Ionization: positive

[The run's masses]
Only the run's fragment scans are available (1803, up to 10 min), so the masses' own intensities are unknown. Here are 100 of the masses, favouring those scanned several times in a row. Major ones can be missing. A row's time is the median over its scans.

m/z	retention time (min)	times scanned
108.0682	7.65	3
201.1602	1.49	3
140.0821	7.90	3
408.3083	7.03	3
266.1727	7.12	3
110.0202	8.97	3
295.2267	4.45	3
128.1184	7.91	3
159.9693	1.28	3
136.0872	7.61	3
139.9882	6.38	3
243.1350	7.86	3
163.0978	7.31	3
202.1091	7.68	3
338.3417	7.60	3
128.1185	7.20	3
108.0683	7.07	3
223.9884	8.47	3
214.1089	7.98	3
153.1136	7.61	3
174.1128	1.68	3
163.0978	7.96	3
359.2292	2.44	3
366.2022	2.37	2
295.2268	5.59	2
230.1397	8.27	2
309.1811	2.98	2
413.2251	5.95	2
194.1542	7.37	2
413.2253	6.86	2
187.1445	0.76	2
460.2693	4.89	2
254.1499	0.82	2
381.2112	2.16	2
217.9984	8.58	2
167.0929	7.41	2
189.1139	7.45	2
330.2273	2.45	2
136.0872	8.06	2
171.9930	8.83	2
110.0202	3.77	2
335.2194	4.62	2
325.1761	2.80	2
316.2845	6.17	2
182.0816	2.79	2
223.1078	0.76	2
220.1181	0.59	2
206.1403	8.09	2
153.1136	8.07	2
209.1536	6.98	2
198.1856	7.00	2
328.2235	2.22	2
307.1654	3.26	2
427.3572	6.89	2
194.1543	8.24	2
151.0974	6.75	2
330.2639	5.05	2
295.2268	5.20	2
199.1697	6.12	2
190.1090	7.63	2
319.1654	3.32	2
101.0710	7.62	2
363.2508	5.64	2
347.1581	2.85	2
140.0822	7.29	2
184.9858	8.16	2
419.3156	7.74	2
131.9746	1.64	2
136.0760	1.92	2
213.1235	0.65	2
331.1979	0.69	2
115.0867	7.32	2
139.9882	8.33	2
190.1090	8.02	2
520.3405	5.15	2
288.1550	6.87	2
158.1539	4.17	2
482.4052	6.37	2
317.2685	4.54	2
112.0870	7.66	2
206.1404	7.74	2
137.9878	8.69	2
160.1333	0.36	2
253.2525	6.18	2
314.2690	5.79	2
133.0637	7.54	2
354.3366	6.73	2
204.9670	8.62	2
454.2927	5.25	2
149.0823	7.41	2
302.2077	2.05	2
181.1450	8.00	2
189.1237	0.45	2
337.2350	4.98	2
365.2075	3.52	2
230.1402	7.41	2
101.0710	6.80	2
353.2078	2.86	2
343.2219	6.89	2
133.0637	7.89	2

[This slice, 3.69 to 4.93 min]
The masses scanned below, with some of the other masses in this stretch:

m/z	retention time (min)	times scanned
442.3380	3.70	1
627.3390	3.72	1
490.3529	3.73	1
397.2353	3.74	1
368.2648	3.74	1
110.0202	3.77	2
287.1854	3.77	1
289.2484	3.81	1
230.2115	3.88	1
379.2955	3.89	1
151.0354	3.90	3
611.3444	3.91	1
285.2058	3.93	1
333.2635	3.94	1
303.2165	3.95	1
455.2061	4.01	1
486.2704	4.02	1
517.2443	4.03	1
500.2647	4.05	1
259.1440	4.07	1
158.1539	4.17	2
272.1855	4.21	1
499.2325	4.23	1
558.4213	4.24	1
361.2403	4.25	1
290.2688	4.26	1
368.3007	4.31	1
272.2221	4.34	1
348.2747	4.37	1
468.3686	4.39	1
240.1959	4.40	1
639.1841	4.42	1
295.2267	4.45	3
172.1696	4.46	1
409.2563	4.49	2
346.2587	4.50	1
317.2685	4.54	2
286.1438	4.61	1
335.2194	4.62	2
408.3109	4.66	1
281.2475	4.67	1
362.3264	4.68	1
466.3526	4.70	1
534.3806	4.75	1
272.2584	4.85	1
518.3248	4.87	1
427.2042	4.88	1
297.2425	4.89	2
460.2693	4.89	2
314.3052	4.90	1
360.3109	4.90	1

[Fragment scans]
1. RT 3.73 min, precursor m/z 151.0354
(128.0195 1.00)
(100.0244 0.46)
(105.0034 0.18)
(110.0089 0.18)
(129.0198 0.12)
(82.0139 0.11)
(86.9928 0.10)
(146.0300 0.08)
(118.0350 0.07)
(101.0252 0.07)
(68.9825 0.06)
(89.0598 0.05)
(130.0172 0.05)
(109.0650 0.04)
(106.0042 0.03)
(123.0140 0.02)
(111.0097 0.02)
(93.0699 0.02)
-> Likely magnesium adduct ion: MgC5H7N2O2+. Confidence 0.79.

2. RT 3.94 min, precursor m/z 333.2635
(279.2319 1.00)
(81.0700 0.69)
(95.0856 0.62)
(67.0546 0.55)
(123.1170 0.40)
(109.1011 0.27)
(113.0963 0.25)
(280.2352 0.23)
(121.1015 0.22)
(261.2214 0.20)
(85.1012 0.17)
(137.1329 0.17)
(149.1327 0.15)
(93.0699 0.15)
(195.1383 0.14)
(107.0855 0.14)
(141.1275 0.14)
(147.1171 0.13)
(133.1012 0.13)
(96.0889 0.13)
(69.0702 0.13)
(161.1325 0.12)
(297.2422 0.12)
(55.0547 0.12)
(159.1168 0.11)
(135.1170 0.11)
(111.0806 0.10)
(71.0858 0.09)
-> Ion C18H37O5+, likely [M+H]+ of C18H36O5; structure open. Confidence 0.96. Likely class: Fatty Acyls.
Assigned peaks:
- 297.2422 C18H33O3+ (2 H2O lost)
- 279.2319 C18H31O2+ (3 H2O lost)
- 261.2214 C18H29O+
- 161.1325 C12H17+
- 159.1168 C12H15+
- 149.1327 C11H17+
- 147.1171 C11H15+
- 141.1275 C9H17O+
- 137.1329 C10H17+
- 135.1170 C10H15+
- 133.1012 C10H13+
- 123.1170 C9H15+
- 121.1015 C9H13+
- 113.0963 C7H13O+
- 111.0806 C7H11O+
- 109.1011 C8H13+
- 107.0855 C8H11+
- 95.0856 C7H11+
- 93.0699 C7H9+
- 85.1012 C6H13+
- 81.0700 C6H9+
- 71.0858 C5H11+
- 69.0702 C5H9+
- 67.0546 C5H7+
- 55.0547 C4H7+
Structure candidates for C18H36O5 [M+H]+, most likely first:
- 5% CCCCCC(O)C(O)CC(O)CCCCCCCCC(=O)O (in silico)
- 4% 9,10,13-trihydroxystearic acid, CCCCCC(O)CCC(O)C(O)CCCCCCCC(=O)O
- 3% 9,12,13-trihydroxyoctadecanoic acid, CCCCCC(O)C(O)CCC(O)CCCCCCCC(=O)O (in silico)
- 88% not listed

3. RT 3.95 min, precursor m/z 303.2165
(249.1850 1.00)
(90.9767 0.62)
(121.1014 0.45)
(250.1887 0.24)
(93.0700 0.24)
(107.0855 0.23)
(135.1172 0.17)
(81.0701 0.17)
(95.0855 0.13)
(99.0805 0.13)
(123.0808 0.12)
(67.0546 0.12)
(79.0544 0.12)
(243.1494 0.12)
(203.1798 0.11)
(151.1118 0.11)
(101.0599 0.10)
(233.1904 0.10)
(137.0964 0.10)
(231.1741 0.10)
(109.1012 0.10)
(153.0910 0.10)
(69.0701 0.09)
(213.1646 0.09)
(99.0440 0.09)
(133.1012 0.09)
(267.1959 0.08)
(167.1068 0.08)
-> Ion C16H31O5+, likely [M+H]+ of C16H30O5; structure open. Confidence 0.95. Likely class: Fatty Acyls.
Assigned peaks:
- 267.1959 C16H27O3+ (2 H2O lost)
- 249.1850 C16H25O2+ (3 H2O lost)
- 231.1741 C16H23O+
- 213.1646 C16H21+
- 203.1798 C15H23+
- 153.0910 C9H13O2+
- 151.1118 C10H15O+
- 137.0964 C9H13O+
- 135.1172 C10H15+
- 133.1012 C10H13+
- 123.0808 C8H11O+
- 121.1014 C9H13+
- 109.1012 C8H13+
- 107.0855 C8H11+
- 101.0599 C5H9O2+
- 99.0805 C6H11O+
- 99.0440 C5H7O2+
- 95.0855 C7H11+
- 93.0700 C7H9+
- 81.0701 C6H9+
- 79.0544 C6H7+
- 69.0701 C5H9+
- 67.0546 C5H7+

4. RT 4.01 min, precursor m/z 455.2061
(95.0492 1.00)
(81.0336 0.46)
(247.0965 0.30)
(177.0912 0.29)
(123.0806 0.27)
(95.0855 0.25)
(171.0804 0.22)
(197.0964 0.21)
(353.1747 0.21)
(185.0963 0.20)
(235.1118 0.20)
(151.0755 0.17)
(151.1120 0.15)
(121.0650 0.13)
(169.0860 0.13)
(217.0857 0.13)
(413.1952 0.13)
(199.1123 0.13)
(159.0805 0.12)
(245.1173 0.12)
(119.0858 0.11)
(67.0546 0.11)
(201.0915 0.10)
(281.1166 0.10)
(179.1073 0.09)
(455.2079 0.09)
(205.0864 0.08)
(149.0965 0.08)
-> Composition C26H31O7+; not identified further. Confidence 0.97.
Assigned peaks:
- 455.2079 C26H31O7+ precursor
- 413.1952 C24H29O6+ (C2H2O lost)
- 353.1747 C22H25O4+
- 281.1166 C18H17O3+
- 247.0965 C14H15O4+
- 245.1173 C15H17O3+
- 235.1118 C17H15O+
- 217.0857 C13H13O3+
- 205.0864 C12H13O3+
- 201.0915 C13H13O2+
- 199.1123 C14H15O+
- 197.0964 C14H13O+
- 185.0963 C13H13O+
- 179.1073 C11H15O2+
- 177.0912 C11H13O2+
- 171.0804 C12H11O+
- 169.0860 C9H13O3+
- 159.0805 C11H11O+
- 151.1120 C10H15O+
- 151.0755 C9H11O2+
- 149.0965 C10H13O+
- 123.0806 C8H11O+
- 121.0650 C8H9O+
- 119.0858 C9H11+
- 95.0855 C7H11+
- 95.0492 C6H7O+
- 81.0336 C5H5O+
- 67.0546 C5H7+
Structure candidates, most likely first:
- 5% C=C1C(C2C=CC(=O)OC(C)(C)C2CC(=O)OC)CCC2(C)C(c3ccoc3)OC(=O)CC12O as [M+H-H2O]+
- 5% CC1(C)C(=O)C=C2OC3(C)C45CC(=O)OC(c6ccoc6)C4(C)CCC35C2(C)C1CC(=O)O as [M+H]+ (in silico)
- 3% COC(=O)C(O)C1C(C)(C)OC(=O)CC2OC34CC(=O)OC(c5ccoc5)C3(C)CCC(C4)C21C as [M+H-2H2O]+
- 87% not listed

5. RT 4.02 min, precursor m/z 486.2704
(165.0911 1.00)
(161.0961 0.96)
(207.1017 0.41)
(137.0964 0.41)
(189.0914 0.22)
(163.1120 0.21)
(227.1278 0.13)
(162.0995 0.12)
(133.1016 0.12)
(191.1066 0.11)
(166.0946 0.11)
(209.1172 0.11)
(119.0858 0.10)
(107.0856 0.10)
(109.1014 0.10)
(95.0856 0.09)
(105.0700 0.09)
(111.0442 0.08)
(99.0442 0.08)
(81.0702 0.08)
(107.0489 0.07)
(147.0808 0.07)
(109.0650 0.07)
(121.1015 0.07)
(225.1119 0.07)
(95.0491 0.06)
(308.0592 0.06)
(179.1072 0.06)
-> Ion C24H40NO9+, likely [M+NH4]+ of C24H36O9; structure open. Confidence 0.93.
Assigned peaks:
- 227.1278 C12H19O4+
- 225.1119 C12H17O4+
- 209.1172 C12H17O3+
- 207.1017 C12H15O3+
- 191.1066 C12H15O2+
- 189.0914 C12H13O2+
- 179.1072 C11H15O2+
- 165.0911 C10H13O2+
- 163.1120 C11H15O+
- 161.0961 C11H13O+
- 147.0808 C10H11O+
- 137.0964 C9H13O+
- 133.1016 C10H13+
- 121.1015 C9H13+
- 119.0858 C9H11+
- 111.0442 C6H7O2+
- 109.1014 C8H13+
- 109.0650 C7H9O+
- 107.0856 C8H11+
- 107.0489 C7H7O+
- 105.0700 C8H9+
- 99.0442 C5H7O2+
- 95.0856 C7H11+
- 95.0491 C6H7O+
- 81.0702 C6H9+

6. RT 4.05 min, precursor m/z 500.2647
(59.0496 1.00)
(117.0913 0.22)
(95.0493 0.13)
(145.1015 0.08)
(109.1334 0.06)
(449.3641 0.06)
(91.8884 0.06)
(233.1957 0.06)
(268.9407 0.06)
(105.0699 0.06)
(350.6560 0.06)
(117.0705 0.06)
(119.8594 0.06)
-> Tentative composition C28H38NO7+. Another ion of the same compound would help confirm this. Confidence 0.60.
Assigned peaks:
- 145.1015 C11H13+
- 117.0913 C6H13O2+
- 117.0705 C9H9+
- 105.0699 C8H9+
- 95.0493 C6H7O+
- 59.0496 C3H7O+

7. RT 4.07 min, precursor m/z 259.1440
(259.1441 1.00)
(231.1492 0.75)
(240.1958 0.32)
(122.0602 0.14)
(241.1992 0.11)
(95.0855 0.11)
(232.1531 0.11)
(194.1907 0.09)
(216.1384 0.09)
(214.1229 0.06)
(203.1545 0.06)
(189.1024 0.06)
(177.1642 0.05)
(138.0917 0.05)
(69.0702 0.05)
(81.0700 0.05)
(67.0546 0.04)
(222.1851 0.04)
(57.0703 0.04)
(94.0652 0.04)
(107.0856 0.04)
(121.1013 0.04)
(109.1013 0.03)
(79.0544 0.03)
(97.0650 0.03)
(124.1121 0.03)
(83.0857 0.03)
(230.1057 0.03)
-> Composition C15H19N2O2+; not identified further. Confidence 0.99.
Assigned peaks:
- 259.1441 C15H19N2O2+ precursor
- 231.1492 C14H19N2O+ (CO lost)
- 216.1384 C14H18NO+ (HNCO lost)
- 214.1229 C14H16NO+ (CH3NO lost)
- 203.1545 C13H19N2+ (C2O2 lost)
- 189.1024 C11H13N2O+ (C4H6O lost)
- 138.0917 C8H12NO+
- 124.1121 C8H14N+
- 122.0602 C7H8NO+
- 121.1013 C9H13+
- 109.1013 C8H13+
- 107.0856 C8H11+
- 97.0650 C6H9O+
- 95.0855 C7H11+
- 94.0652 C6H8N+
- 81.0700 C6H9+
- 79.0544 C6H7+
- 69.0702 C5H9+
- 67.0546 C5H7+
- 57.0703 C4H9+

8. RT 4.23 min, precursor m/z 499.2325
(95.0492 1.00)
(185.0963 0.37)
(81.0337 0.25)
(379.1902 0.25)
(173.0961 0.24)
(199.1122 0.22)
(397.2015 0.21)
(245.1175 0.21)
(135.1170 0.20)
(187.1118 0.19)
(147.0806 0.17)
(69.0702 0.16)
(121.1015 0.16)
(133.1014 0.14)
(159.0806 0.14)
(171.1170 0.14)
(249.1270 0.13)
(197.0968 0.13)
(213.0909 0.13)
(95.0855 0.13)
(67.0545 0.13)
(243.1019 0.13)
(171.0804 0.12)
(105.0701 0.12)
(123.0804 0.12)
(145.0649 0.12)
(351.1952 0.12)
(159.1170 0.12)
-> Composition C28H35O8+; not identified further. Confidence 0.99.
Assigned peaks:
- 397.2015 C24H29O5+
- 379.1902 C24H27O4+
- 351.1952 C23H27O3+
- 249.1270 C18H17O+
- 245.1175 C15H17O3+
- 243.1019 C15H15O3+
- 213.0909 C14H13O2+
- 199.1122 C14H15O+
- 197.0968 C14H13O+
- 187.1118 C13H15O+
- 185.0963 C13H13O+
- 173.0961 C12H13O+
- 171.1170 C13H15+
- 171.0804 C12H11O+
- 159.1170 C12H15+
- 159.0806 C11H11O+
- 147.0806 C10H11O+
- 145.0649 C10H9O+
- 135.1170 C10H15+
- 133.1014 C10H13+
- 123.0804 C8H11O+
- 121.1015 C9H13+
- 105.0701 C8H9+
- 95.0855 C7H11+
- 95.0492 C6H7O+
- 81.0337 C5H5O+
- 69.0702 C5H9+
- 67.0545 C5H7+

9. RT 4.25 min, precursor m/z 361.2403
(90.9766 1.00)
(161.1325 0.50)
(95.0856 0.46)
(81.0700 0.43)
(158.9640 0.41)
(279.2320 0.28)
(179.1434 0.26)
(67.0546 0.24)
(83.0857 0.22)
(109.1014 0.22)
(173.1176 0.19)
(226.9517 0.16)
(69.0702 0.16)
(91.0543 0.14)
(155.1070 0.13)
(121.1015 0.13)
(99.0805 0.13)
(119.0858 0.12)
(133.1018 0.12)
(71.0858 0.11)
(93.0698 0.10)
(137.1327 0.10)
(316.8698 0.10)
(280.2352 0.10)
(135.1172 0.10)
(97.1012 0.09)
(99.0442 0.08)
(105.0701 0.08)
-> Low-mass fragments fit 173.1176 C9H17O3+, 161.1325 C12H17+, 155.1070 C9H15O2+, 137.1327 C10H17+, 135.1172 C10H15+, 133.1018 C10H13+, 121.1015 C9H13+, 119.0858 C9H11+, 109.1014 C8H13+, 105.0701 C8H9+, 99.0805 C6H11O+, 99.0442 C5H7O2+, 97.1012 C7H13+, 95.0856 C7H11+, 93.0698 C7H9+, 91.0543 C7H7+, 83.0857 C6H11+, 81.0700 C6H9+, 71.0858 C5H11+, 69.0702 C5H9+, 67.0546 C5H7+. Formula: undetermined. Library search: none.

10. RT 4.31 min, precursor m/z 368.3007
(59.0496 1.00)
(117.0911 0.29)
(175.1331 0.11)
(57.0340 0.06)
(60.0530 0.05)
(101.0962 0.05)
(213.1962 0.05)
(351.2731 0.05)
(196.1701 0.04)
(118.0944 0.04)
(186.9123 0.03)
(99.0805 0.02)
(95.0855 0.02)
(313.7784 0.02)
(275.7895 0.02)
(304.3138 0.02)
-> Ion C18H42NO6+, likely [M+NH4]+ of C18H38O6; structure open. Confidence 0.93. Likely class: Organooxygen compounds.
Assigned peaks:
- 196.1701 C12H22NO+
- 175.1331 C9H19O3+
- 117.0911 C6H13O2+
- 101.0962 C6H13O+
- 59.0496 C3H7O+
- 57.0340 C3H5O+
Structure candidates for C18H38O6 [M+NH4]+, most likely first:
- 19% CCCOC(C)COC(C)COC(C)COC(C)COC(C)CO
- 14% CC(O)COC(C)COC(C)COC(C)COC(C)COC(C)C (in silico)
- 6% CC(C)OC(C)COC(C)COC(C)COC(C)COC(C)CO
- 6% CCCOCC(C)OCC(C)OCC(C)OCC(C)OCC(C)O
- 55% not listed

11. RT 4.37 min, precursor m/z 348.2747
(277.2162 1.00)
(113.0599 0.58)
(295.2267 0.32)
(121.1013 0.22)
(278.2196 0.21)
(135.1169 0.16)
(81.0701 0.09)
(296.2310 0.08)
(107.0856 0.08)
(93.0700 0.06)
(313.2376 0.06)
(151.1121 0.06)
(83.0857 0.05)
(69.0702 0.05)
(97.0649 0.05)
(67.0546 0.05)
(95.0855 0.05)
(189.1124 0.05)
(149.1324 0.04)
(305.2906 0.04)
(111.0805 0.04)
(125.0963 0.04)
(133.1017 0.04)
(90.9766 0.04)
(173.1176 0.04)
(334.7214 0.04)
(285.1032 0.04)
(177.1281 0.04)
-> Ion C18H38NO5+, likely [M+NH4]+ of C18H34O5; structure open. Confidence 0.96.
Assigned peaks:
- 313.2376 C18H33O4+ (H2O + NH3 lost)
- 295.2267 C18H31O3+ (2 H2O + NH3 lost)
- 277.2162 C18H29O2+
- 189.1124 C9H17O4+
- 173.1176 C9H17O3+
- 151.1121 C10H15O+
- 149.1324 C11H17+
- 135.1169 C10H15+
- 133.1017 C10H13+
- 125.0963 C8H13O+
- 121.1013 C9H13+
- 113.0599 C6H9O2+
- 111.0805 C7H11O+
- 107.0856 C8H11+
- 97.0649 C6H9O+
- 95.0855 C7H11+
- 93.0700 C7H9+
- 83.0857 C6H11+
- 81.0701 C6H9+
- 69.0702 C5H9+
- 67.0546 C5H7+

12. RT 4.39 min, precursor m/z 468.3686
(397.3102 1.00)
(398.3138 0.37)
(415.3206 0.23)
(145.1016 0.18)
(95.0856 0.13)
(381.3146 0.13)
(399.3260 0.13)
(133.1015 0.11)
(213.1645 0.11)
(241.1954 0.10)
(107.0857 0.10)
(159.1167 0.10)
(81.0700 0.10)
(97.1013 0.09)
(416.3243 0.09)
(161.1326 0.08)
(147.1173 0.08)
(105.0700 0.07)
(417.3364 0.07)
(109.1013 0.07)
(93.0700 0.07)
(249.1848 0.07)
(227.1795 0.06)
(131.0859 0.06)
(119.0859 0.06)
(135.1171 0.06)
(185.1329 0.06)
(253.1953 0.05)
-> [M+NH4]+ of C27H46O5, probably trihydroxycholestanoic acid, CC(CCCC(C)C1CCC2C3C(O)CC4CC(O)CCC4(C)C3CC(O)C12C)C(=O)O. Confidence 0.76. Likely class: Steroids and steroid derivatives.
Assigned peaks:
- 415.3206 C27H43O3+ (2 H2O + NH3 lost)
- 397.3102 C27H41O2+
- 253.1953 C19H25+
- 249.1848 C16H25O2+
- 241.1954 C18H25+
- 227.1795 C17H23+
- 213.1645 C16H21+
- 185.1329 C14H17+
- 161.1326 C12H17+
- 159.1167 C12H15+
- 147.1173 C11H15+
- 145.1016 C11H13+
- 135.1171 C10H15+
- 133.1015 C10H13+
- 131.0859 C10H11+
- 119.0859 C9H11+
- 109.1013 C8H13+
- 107.0857 C8H11+
- 105.0700 C8H9+
- 97.1013 C7H13+
- 95.0856 C7H11+
- 93.0700 C7H9+
- 81.0700 C6H9+
Structure candidates for C27H46O5 [M+NH4]+, most likely first:
- 76% trihydroxycholestanoic acid, CC(CCCC(C)C1CCC2C3C(O)CC4CC(O)CCC4(C)C3CC(O)C12C)C(=O)O
- 3% CC(CCCC(C)C1CC(O)C2C3C(O)CC4CC(O)CCC4(C)C3CCC12C)C(=O)O
- 21% not listed

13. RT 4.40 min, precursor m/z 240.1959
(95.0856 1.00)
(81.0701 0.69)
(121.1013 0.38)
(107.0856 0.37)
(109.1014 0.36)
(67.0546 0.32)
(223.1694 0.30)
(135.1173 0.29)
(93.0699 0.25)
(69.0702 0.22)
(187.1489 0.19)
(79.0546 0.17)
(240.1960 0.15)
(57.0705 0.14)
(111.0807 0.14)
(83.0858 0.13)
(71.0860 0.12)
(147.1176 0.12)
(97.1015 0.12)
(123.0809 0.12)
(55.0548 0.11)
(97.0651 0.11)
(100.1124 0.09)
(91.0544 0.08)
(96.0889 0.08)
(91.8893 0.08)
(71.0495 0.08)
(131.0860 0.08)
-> Composition C14H26NO2+; not identified further. Confidence 0.99.
Assigned peaks:
- 240.1960 C14H26NO2+ precursor
- 223.1694 C14H23O2+ (NH3 lost)
- 187.1489 C14H19+ (2 H2O + NH3 lost)
- 147.1176 C11H15+
- 135.1173 C10H15+
- 131.0860 C10H11+
- 123.0809 C8H11O+
- 121.1013 C9H13+
- 111.0807 C7H11O+
- 109.1014 C8H13+
- 107.0856 C8H11+
- 97.1015 C7H13+
- 97.0651 C6H9O+
- 95.0856 C7H11+
- 93.0699 C7H9+
- 91.0544 C7H7+
- 83.0858 C6H11+
- 81.0701 C6H9+
- 79.0546 C6H7+
- 71.0860 C5H11+
- 71.0495 C4H7O+
- 69.0702 C5H9+
- 67.0546 C5H7+
- 57.0705 C4H9+
- 55.0548 C4H7+

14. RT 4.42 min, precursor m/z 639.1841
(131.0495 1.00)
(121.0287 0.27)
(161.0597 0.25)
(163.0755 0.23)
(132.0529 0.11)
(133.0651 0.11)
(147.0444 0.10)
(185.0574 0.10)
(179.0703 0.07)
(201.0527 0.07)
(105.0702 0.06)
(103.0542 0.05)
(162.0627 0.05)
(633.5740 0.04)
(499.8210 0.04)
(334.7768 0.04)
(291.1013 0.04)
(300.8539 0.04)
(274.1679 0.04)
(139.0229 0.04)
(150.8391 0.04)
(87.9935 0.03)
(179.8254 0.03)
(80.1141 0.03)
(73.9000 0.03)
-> Ion C34H32NaO11+, likely [M+Na]+ of C34H32O11; structure open. Confidence 0.95. Likely class: Furanoid lignans.
Assigned peaks:
- 201.0527 C10H10NaO3+
- 185.0574 C10H10NaO2+
- 179.0703 C10H11O3+
- 163.0755 C10H11O2+
- 161.0597 C10H9O2+
- 147.0444 C9H7O2+
- 133.0651 C9H9O+
- 131.0495 C9H7O+
- 121.0287 C7H5O2+
- 105.0702 C8H9+
- 103.0542 C8H7+
Structure candidates for C34H32O11 [M+Na]+, most likely first:
- 16% COc1cc(C(O)C(COC(=O)c2ccc(O)cc2)Oc2ccc(C=CCOC(=O)c3ccc(O)cc3)cc2OC)ccc1O (in silico)
- 8% COc1ccc(C(O)C(COC(=O)c2ccc(O)cc2)Oc2ccc(C=CCOC(=O)c3ccc(O)cc3)cc2OC)cc1O (in silico)
- 76% not listed

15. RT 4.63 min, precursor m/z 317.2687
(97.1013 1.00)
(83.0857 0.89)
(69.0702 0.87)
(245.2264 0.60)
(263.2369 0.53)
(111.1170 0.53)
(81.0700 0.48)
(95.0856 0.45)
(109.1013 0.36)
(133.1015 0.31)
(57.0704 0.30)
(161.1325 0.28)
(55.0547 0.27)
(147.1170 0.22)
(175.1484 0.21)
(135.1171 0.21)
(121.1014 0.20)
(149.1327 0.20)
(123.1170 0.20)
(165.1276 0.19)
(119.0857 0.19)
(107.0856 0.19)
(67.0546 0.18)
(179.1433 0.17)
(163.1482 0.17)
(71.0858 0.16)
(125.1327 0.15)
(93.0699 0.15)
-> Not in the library, but it fragments like Methyl 12-hydroxyoctadecanoate (CCCCCCC(O)CCCCCCCCCCC(=O)OC) offset by +1.9793 = +O -CH2. That gives C18H36O4 ([M+H]+). The link is tentative.
Assigned peaks:
- 165.1276 C11H17O+
- 163.1482 C12H19+
- 149.1327 C11H17+
- 135.1171 C10H15+
- 125.1327 C9H17+
- 123.1170 C9H15+
- 121.1014 C9H13+
- 111.1170 C8H15+
- 109.1013 C8H13+
- 107.0856 C8H11+
- 97.1013 C7H13+
- 95.0856 C7H11+
- 93.0699 C7H9+
- 83.0857 C6H11+
- 81.0700 C6H9+
- 71.0858 C5H11+
- 69.0702 C5H9+
- 67.0546 C5H7+
- 57.0704 C4H9+
- 55.0547 C4H7+

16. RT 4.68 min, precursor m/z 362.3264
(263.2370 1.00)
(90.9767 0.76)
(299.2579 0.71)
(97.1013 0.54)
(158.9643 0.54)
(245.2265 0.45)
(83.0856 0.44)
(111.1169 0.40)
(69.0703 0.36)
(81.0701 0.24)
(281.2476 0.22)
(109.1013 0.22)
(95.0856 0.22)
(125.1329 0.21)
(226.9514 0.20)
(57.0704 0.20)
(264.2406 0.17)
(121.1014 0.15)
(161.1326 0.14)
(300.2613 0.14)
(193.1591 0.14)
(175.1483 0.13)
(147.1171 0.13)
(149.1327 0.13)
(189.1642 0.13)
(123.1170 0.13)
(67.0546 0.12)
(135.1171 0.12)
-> Ion C20H44NO4+, likely [M+NH4]+ of C20H40O4; structure open. Confidence 0.92. Likely class: Fatty Acyls.
Assigned peaks:
- 299.2579 C18H35O3+
- 281.2476 C18H33O2+
- 263.2370 C18H31O+
- 245.2265 C18H29+
- 193.1591 C13H21O+
- 189.1642 C14H21+
- 175.1483 C13H19+
- 161.1326 C12H17+
- 149.1327 C11H17+
- 147.1171 C11H15+
- 135.1171 C10H15+
- 125.1329 C9H17+
- 123.1170 C9H15+
- 121.1014 C9H13+
- 111.1169 C8H15+
- 109.1013 C8H13+
- 97.1013 C7H13+
- 95.0856 C7H11+
- 83.0856 C6H11+
- 81.0701 C6H9+
- 69.0703 C5H9+
- 67.0546 C5H7+
- 57.0704 C4H9+

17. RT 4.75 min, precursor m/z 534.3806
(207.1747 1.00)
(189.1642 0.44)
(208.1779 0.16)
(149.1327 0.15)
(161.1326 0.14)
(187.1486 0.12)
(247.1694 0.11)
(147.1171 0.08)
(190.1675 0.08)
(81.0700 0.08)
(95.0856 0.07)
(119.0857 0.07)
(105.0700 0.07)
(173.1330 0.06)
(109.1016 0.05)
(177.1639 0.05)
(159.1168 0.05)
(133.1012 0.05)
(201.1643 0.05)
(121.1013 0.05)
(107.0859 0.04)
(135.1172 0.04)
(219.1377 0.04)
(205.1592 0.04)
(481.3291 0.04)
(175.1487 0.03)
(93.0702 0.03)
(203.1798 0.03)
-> Low-mass fragments fit 173.1330 C13H17+, 161.1326 C12H17+, 159.1168 C12H15+, 149.1327 C11H17+, 147.1171 C11H15+, 133.1012 C10H13+, 119.0857 C9H11+, 109.1016 C8H13+, 105.0700 C8H9+, 95.0856 C7H11+, 81.0700 C6H9+. Ranked ion formulas (unconfirmed): C31H52NO6+, score 0.17. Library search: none.

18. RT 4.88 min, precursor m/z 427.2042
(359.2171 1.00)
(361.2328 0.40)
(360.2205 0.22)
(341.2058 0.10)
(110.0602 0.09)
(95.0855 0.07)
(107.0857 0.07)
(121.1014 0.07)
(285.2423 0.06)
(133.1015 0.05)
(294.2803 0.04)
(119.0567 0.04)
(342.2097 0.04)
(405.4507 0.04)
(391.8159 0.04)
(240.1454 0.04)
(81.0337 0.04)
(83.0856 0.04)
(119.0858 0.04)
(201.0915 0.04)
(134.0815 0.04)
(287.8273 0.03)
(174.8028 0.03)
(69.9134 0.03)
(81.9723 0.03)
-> Low-mass fragments fit 121.1014 C9H13+, 110.0602 C6H8NO+, 107.0857 C8H11+, 95.0855 C7H11+. Formula: undetermined. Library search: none.

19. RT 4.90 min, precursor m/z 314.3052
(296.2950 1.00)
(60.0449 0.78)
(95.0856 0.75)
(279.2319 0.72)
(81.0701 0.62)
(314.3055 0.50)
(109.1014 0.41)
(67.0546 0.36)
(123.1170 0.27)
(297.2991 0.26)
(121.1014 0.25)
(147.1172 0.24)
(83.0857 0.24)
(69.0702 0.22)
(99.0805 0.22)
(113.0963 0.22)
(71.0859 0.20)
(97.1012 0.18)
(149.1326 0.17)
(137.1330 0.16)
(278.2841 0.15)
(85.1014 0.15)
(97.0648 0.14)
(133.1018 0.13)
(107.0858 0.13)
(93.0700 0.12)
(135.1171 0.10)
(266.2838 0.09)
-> Ion C19H40NO2+, likely [M+H]+ of C19H39NO2; structure open. Confidence 0.81.
Assigned peaks:
- 314.3055 C19H40NO2+ precursor
- 296.2950 C19H38NO+ (H2O lost)
- 278.2841 C19H36N+ (2 H2O lost)
- 266.2838 C18H36N+ (CH4O2 lost)
- 149.1326 C11H17+
- 147.1172 C11H15+
- 137.1330 C10H17+
- 135.1171 C10H15+
- 133.1018 C10H13+
- 123.1170 C9H15+
- 121.1014 C9H13+
- 113.0963 C7H13O+
- 109.1014 C8H13+
- 107.0858 C8H11+
- 99.0805 C6H11O+
- 97.1012 C7H13+
- 97.0648 C6H9O+
- 95.0856 C7H11+
- 93.0700 C7H9+
- 85.1014 C6H13+
- 83.0857 C6H11+
- 81.0701 C6H9+
- 71.0859 C5H11+
- 69.0702 C5H9+
- 67.0546 C5H7+
- 60.0449 C2H6NO+

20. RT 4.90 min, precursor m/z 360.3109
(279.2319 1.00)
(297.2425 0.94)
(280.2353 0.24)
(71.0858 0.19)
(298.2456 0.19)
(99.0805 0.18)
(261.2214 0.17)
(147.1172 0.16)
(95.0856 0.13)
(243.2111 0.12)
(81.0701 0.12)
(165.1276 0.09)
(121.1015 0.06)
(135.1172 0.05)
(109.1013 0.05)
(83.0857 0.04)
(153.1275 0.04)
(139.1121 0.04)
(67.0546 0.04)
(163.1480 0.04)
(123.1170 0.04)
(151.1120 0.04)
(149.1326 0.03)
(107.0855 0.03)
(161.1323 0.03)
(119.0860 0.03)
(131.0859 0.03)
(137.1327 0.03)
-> Ion C20H42NO4+, likely [M+NH4]+ of C20H38O4; structure open. Confidence 0.90. Likely class: Fatty Acyls.
Assigned peaks:
- 297.2425 C18H33O3+
- 279.2319 C18H31O2+
- 261.2214 C18H29O+
- 243.2111 C18H27+
- 165.1276 C11H17O+
- 153.1275 C10H17O+
- 147.1172 C11H15+
- 139.1121 C9H15O+
- 135.1172 C10H15+
- 121.1015 C9H13+
- 109.1013 C8H13+
- 99.0805 C6H11O+
- 95.0856 C7H11+
- 83.0857 C6H11+
- 81.0701 C6H9+
- 71.0858 C5H11+

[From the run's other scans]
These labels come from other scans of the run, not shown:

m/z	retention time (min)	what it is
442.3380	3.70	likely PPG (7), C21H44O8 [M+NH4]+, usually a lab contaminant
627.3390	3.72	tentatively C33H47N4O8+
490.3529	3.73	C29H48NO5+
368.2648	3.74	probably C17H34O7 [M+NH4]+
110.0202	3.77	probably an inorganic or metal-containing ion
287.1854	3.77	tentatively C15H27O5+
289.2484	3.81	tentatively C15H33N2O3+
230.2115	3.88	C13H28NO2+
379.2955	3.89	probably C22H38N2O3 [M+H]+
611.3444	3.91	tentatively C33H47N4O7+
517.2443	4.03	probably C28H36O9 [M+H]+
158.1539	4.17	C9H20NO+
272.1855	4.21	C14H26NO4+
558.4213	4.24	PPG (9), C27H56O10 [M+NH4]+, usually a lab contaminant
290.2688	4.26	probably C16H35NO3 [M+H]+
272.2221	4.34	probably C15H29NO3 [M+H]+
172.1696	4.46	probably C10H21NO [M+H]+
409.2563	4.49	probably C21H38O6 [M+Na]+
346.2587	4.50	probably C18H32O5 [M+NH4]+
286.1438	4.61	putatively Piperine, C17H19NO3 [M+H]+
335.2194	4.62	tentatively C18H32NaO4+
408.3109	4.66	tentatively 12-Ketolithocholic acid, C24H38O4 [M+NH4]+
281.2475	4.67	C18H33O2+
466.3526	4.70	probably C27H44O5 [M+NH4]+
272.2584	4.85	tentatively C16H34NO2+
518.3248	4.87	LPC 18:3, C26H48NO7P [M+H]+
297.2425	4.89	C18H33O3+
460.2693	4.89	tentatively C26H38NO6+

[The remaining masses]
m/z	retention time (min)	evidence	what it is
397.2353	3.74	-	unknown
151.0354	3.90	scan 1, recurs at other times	probably a magnesium adduct ion (perhaps background, or a peak's tail)
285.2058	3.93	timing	probably [M+H-H2O]+ of the molecule that gives 303.2165 (C16H30O5)
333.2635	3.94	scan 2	probably C18H36O5 [M+H]+
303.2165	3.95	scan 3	probably C16H30O5 [M+H]+
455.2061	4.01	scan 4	C26H31O7+
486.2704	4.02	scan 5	probably C24H36O9 [M+NH4]+
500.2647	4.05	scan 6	tentatively C28H38NO7+
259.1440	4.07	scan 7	C15H19N2O2+
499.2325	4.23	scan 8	C28H35O8+
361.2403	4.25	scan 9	unknown
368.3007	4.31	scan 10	probably C18H38O6 [M+NH4]+
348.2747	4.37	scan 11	probably C18H34O5 [M+NH4]+
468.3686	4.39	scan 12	likely trihydroxycholestanoic acid, C27H46O5 [M+NH4]+
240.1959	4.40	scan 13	C14H26NO2+
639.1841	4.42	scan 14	probably C34H32O11 [M+Na]+
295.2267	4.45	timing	probably [M+H-2H2O]+ of the molecule that gives 348.2747 (C18H34O5)
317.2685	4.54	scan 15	probably C18H36O4 [M+H]+
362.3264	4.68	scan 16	probably C20H40O4 [M+NH4]+
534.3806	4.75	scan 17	unknown
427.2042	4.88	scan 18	unknown
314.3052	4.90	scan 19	probably C19H39NO2 [M+H]+
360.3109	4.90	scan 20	probably C20H38O4 [M+NH4]+

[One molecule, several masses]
- At 3.95 min, 2 masses probably come from one molecule, C16H30O5: 303.2165 [M+H]+ and 285.2058 [M+H-H2O]+.
- At 4.37 min, 2 masses probably come from one molecule, C18H34O5: 348.2747 [M+NH4]+ and 295.2267 [M+H-2H2O]+.